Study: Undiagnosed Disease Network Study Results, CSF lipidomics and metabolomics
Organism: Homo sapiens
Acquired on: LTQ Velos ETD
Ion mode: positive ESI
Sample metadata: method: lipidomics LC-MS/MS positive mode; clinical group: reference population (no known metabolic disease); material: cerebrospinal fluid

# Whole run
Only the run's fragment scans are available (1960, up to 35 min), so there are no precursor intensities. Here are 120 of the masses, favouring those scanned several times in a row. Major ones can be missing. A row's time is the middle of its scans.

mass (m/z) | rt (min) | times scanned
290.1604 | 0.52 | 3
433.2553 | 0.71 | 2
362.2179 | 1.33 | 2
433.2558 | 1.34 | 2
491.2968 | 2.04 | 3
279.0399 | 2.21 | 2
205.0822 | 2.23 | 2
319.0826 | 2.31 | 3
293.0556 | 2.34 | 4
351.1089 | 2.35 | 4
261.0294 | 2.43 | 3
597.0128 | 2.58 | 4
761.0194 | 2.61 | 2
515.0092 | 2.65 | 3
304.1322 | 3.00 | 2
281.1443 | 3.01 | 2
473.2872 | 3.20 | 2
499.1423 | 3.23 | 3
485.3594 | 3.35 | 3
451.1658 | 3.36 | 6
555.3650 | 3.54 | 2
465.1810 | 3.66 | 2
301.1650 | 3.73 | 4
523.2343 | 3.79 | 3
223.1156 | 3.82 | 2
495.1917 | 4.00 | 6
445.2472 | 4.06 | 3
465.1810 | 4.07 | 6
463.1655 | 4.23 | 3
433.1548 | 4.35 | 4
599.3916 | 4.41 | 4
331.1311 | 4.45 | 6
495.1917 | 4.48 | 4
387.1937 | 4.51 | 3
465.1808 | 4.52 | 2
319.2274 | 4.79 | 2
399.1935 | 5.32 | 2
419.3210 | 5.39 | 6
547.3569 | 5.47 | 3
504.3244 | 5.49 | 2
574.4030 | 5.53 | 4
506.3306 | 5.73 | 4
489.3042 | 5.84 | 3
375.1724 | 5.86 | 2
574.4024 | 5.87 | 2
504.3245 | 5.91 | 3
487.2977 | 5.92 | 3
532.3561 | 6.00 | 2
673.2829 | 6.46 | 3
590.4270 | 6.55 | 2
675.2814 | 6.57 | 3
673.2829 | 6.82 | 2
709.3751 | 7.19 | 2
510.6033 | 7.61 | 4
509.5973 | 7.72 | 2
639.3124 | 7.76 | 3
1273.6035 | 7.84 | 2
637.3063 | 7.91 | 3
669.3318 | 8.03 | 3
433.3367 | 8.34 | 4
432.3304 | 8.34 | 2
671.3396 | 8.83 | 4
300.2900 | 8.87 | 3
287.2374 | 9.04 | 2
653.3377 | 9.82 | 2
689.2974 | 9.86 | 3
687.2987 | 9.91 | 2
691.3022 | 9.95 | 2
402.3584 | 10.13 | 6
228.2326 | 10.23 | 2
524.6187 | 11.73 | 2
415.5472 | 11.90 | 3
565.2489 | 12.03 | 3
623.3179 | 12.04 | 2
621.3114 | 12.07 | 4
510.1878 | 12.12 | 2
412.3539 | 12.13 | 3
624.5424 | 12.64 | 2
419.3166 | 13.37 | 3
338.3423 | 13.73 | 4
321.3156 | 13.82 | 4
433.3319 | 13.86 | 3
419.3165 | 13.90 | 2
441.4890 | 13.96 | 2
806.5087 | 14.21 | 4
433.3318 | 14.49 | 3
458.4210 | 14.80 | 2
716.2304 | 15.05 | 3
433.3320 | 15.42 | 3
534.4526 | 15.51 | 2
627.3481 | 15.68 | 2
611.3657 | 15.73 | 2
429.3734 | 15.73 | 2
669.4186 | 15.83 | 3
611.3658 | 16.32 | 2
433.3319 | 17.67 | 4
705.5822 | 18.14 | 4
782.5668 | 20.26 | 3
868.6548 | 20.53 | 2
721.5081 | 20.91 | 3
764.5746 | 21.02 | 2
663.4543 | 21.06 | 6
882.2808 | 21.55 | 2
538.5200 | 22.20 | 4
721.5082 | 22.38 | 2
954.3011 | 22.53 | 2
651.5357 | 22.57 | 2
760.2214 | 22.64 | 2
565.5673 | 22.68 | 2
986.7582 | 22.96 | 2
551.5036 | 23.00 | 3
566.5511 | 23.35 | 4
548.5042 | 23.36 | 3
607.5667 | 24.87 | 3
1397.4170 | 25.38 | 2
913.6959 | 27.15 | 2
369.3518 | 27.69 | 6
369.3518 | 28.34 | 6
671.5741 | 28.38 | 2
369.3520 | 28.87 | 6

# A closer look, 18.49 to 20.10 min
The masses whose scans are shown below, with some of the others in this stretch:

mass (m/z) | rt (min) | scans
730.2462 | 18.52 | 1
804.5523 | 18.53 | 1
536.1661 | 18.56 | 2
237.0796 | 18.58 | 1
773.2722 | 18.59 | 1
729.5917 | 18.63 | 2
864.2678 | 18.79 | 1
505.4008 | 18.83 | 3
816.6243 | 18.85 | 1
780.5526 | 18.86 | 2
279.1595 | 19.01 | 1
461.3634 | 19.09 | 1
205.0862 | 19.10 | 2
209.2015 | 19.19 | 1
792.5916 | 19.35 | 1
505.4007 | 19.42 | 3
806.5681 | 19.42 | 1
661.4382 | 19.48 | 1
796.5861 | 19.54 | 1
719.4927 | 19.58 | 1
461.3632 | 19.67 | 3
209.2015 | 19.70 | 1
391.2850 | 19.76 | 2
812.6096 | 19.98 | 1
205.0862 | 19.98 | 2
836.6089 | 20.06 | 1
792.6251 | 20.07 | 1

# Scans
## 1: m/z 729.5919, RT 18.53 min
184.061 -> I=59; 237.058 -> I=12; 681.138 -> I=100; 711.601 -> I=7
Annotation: Best ion formula, uncertain: C41H82N2O6P+. This scan alone may not settle the call. Some main peaks are unassigned, so the spectrum may be mixed.

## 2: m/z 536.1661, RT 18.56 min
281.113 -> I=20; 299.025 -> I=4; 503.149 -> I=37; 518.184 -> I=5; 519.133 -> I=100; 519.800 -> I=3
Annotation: Likely siloxane background ion. This scan alone may not settle the call. Estimated probability 0.93.

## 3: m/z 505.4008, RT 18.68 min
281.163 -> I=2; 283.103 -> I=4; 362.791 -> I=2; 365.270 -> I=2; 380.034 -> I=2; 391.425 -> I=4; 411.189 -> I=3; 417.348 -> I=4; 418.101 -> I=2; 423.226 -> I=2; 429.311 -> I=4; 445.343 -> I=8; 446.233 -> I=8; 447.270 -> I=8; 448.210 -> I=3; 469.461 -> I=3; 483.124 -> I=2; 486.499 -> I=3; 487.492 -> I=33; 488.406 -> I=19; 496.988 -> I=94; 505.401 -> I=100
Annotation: Best ion formula, uncertain: C30H53N2O4+. This scan alone may not settle the call.

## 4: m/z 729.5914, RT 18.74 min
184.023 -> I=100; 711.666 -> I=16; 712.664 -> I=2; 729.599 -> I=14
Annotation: Composition C41H82N2O6P+; not identified further. This scan alone may not settle the call.

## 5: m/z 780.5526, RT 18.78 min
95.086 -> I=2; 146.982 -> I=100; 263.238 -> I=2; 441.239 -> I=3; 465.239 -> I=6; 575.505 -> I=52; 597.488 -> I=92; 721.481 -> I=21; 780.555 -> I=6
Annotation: Likely formula C42H80NO8P ([M+Na]+, ion C42H80NNaO8P+). Estimated probability 0.83. Class: Glycerophospholipids.
Peak formulas, by exact mass: 146.982 C2H5NaO4P+; 465.239 C23H39NaO6P+; 575.505 C37H67O4+; 721.481 C39H71NaO8P+; 780.555 precursor

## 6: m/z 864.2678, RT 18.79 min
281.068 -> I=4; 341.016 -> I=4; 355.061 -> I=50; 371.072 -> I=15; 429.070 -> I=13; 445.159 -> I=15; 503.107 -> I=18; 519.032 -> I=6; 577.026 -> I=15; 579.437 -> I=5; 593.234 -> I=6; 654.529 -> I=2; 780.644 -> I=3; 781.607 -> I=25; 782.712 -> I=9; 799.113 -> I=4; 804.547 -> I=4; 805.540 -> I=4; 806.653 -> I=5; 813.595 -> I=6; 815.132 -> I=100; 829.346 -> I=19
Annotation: Likely siloxane background ion. This scan alone may not settle the call. Estimated probability 0.93.

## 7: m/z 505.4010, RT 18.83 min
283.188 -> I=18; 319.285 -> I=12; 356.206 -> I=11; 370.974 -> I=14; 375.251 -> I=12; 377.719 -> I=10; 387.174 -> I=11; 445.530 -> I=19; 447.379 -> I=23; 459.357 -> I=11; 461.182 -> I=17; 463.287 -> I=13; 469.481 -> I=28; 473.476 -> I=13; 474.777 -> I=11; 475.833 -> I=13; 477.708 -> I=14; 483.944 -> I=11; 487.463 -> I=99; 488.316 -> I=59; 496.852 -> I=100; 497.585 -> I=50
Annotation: Best ion formula, uncertain: C30H53N2O4+. This scan alone may not settle the call.

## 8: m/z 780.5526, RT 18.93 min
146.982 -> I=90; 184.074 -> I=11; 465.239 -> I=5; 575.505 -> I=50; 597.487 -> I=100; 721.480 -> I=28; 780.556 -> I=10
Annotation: Likely formula C42H80NO8P ([M+Na]+, ion C42H80NNaO8P+). Estimated probability 0.83.
Peak formulas, by exact mass: 146.982 C2H5NaO4P+; 465.239 C23H39NaO6P+; 721.480 C39H71NaO8P+; 780.556 precursor

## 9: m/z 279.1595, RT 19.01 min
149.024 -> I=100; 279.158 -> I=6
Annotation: Likely formula C16H22O4 ([M+H]+, ion C16H23O4+). Estimated probability 0.86.
Ranked candidates for C16H22O4 [M+H]+: Octyl hydrogen phthalate, CCCCCCCCOC(=O)c1ccccc1C(=O)O, p=32%; Dibutyl phthalate, CCCCOC(=O)c1ccccc1C(=O)OCCCC, p=6%; Diisobutyl phthalate, CC(C)COC(=O)c1ccccc1C(=O)OCC(C)C, p=6%; not listed, p=56%
Peak formulas, by exact mass: 149.024 C8H5O3+; 279.158 precursor

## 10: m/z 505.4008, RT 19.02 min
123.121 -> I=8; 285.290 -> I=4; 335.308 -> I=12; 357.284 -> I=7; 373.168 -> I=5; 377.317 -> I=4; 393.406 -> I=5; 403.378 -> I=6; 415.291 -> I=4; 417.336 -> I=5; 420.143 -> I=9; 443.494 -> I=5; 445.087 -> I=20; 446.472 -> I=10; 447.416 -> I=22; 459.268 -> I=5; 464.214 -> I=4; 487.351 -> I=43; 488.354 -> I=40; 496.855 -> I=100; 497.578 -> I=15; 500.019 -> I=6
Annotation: Best ion formula, uncertain: C30H53N2O4+. This scan alone may not settle the call.

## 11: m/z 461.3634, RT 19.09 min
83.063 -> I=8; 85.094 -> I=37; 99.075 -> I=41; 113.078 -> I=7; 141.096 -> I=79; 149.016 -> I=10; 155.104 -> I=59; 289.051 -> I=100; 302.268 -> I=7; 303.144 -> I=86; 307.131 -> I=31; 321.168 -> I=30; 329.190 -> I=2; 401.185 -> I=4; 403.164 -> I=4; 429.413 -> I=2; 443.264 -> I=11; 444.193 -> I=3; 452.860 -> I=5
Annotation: Composition C29H49O4+; not identified further. This scan alone may not settle the call. Some main peaks are unassigned, so the spectrum may be mixed.

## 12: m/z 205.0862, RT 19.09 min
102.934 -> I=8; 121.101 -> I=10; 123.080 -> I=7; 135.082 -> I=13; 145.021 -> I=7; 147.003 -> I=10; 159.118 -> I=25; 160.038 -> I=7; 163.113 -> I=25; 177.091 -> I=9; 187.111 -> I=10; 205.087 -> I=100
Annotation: Best ion formula, uncertain: C12H13O3+. This scan alone may not settle the call.

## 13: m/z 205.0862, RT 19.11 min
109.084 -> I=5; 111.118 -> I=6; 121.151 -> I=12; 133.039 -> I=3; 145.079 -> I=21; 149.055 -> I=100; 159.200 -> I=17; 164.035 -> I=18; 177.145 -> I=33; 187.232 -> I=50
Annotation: Best ion formula, uncertain: C12H13O3+. This scan alone may not settle the call. Some main peaks are unassigned, so the spectrum may be mixed.

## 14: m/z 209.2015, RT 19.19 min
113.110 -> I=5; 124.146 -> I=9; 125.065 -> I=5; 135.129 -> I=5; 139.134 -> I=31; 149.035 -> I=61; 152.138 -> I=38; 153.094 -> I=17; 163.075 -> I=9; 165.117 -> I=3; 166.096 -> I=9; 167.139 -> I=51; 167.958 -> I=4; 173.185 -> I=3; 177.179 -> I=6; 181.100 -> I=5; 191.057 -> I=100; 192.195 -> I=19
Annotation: Composition C13H25N2+; not identified further. This scan alone may not settle the call.

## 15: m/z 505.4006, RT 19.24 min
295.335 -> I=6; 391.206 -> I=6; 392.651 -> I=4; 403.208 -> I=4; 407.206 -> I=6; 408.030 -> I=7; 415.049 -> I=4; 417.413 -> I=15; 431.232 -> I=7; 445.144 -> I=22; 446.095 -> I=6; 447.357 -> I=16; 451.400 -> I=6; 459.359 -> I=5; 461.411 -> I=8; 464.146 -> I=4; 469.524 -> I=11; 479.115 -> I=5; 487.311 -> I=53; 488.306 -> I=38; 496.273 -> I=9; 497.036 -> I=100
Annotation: Best ion formula, uncertain: C30H53N2O4+. This scan alone may not settle the call. Some main peaks are unassigned, so the spectrum may be mixed.

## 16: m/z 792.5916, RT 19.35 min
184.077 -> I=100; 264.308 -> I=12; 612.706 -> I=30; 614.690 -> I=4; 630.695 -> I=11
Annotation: Likely formula C46H82NO7P ([M+H]+, ion C46H83NO7P+). Estimated probability 0.82.
Peak formulas, by exact mass: 184.077 C12H10NO+

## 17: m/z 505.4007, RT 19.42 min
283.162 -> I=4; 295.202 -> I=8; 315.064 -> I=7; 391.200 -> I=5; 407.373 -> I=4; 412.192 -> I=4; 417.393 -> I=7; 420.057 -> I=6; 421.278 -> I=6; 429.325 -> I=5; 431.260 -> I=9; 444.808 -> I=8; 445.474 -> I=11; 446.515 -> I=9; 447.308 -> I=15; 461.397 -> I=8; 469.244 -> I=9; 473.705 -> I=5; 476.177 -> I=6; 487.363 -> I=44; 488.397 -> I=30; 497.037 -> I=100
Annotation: Best ion formula, uncertain: C30H53N2O4+. This scan alone may not settle the call.

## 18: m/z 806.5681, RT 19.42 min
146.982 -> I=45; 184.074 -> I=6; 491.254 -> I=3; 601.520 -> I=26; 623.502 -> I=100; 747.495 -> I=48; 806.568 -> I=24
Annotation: Likely the lipid PC 36:3 (C44H82NO8P, [M+Na]+). Estimated probability 0.84.
Peak formulas, by exact mass: 146.982 C2H5NaO4P+; 747.495 C41H73NaO8P+; 806.568 precursor

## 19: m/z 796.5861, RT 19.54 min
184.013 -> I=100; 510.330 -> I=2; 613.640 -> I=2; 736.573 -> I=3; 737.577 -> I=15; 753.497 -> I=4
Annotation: Best ion formula, uncertain: C45H83NO8P+. This scan alone may not settle the call. Estimated probability 0.59.

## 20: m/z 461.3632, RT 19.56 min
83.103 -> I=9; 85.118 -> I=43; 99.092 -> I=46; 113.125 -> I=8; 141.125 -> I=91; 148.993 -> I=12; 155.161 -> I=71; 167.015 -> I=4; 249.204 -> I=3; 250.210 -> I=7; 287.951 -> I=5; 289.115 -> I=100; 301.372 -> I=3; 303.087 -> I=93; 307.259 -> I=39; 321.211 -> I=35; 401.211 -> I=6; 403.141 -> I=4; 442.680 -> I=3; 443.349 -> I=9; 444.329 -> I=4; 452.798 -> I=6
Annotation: Best ion formula, uncertain: C29H49O4+. This scan alone may not settle the call. Some main peaks are unassigned, so the spectrum may be mixed.

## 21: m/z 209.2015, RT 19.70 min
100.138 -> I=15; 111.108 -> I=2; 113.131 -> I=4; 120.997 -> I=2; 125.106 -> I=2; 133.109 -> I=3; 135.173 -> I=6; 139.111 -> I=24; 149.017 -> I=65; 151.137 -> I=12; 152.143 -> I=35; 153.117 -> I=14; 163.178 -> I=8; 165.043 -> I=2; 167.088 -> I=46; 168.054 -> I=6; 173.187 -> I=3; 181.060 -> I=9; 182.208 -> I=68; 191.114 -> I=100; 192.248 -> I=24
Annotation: Composition C13H25N2+; not identified further. This scan alone may not settle the call.

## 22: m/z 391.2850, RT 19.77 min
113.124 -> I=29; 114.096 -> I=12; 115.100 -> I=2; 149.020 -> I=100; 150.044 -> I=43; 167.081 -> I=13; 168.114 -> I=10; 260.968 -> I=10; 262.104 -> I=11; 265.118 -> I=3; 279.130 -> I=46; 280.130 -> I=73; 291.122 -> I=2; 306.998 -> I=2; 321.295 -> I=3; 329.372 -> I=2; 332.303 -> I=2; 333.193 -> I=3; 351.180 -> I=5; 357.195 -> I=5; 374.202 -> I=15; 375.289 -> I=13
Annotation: Best ion formula, uncertain: C24H39O4+. Some main peaks are unassigned, so the spectrum may be mixed.

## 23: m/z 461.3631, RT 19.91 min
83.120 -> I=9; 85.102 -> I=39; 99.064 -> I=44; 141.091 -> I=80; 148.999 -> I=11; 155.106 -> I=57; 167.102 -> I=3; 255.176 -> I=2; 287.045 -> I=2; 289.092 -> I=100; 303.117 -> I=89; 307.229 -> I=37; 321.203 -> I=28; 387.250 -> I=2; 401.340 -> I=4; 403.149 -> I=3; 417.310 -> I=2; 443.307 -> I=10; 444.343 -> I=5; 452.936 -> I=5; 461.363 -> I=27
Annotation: Best ion formula, uncertain: C29H49O4+. This scan alone may not settle the call.

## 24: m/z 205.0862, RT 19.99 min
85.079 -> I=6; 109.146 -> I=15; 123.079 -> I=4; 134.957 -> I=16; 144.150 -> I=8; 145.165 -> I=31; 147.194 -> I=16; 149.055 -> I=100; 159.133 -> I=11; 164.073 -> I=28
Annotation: Best ion formula, uncertain: C12H13O3+. This scan alone may not settle the call. Some main peaks are unassigned, so the spectrum may be mixed.

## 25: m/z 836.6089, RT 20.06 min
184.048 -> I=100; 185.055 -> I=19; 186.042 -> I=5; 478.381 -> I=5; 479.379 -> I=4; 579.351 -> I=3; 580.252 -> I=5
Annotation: Best ion formula, uncertain: C44H86NO13+. This scan alone may not settle the call. Some main peaks are unassigned, so the spectrum may be mixed.

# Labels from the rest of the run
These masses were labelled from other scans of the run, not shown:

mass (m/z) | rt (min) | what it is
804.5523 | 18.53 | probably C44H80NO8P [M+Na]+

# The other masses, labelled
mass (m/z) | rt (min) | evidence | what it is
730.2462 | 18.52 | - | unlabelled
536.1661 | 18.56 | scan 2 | probably a siloxane background ion
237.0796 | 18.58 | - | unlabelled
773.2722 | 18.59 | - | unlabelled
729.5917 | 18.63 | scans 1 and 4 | tentatively C41H82N2O6P+ (the spectrum may be mixed)
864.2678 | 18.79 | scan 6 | probably a siloxane background ion
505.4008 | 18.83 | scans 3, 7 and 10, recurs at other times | tentatively C30H53N2O4+ (perhaps background, or a peak's tail)
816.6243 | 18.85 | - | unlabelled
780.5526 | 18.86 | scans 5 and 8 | probably C42H80NO8P [M+Na]+
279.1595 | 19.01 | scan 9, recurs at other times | probably C16H22O4 [M+H]+ (perhaps background, or a peak's tail)
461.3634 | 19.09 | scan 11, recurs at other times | probably C29H49O4+ (the spectrum may be mixed) (perhaps background, or a peak's tail)
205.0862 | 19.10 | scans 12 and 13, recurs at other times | tentatively C12H13O3+ (perhaps background, or a peak's tail)
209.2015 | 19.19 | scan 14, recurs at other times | probably C13H25N2+ (perhaps background, or a peak's tail)
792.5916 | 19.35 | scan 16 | probably C46H82NO7P [M+H]+
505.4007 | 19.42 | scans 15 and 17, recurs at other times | tentatively C30H53N2O4+ (the spectrum may be mixed) (perhaps background, or a peak's tail)
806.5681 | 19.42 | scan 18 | likely PC 36:3, C44H82NO8P [M+Na]+
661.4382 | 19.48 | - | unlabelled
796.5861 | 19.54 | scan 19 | tentatively C45H83NO8P+
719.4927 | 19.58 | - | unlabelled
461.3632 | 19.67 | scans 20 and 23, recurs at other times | tentatively C29H49O4+ (the spectrum may be mixed) (perhaps background, or a peak's tail)
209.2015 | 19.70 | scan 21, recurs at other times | probably C13H25N2+ (perhaps background, or a peak's tail)
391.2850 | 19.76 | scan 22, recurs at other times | tentatively C24H39O4+ (the spectrum may be mixed) (perhaps background, or a peak's tail)
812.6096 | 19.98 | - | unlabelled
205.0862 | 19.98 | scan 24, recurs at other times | tentatively C12H13O3+ (the spectrum may be mixed) (perhaps background, or a peak's tail)
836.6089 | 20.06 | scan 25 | tentatively C44H86NO13+ (the spectrum may be mixed)
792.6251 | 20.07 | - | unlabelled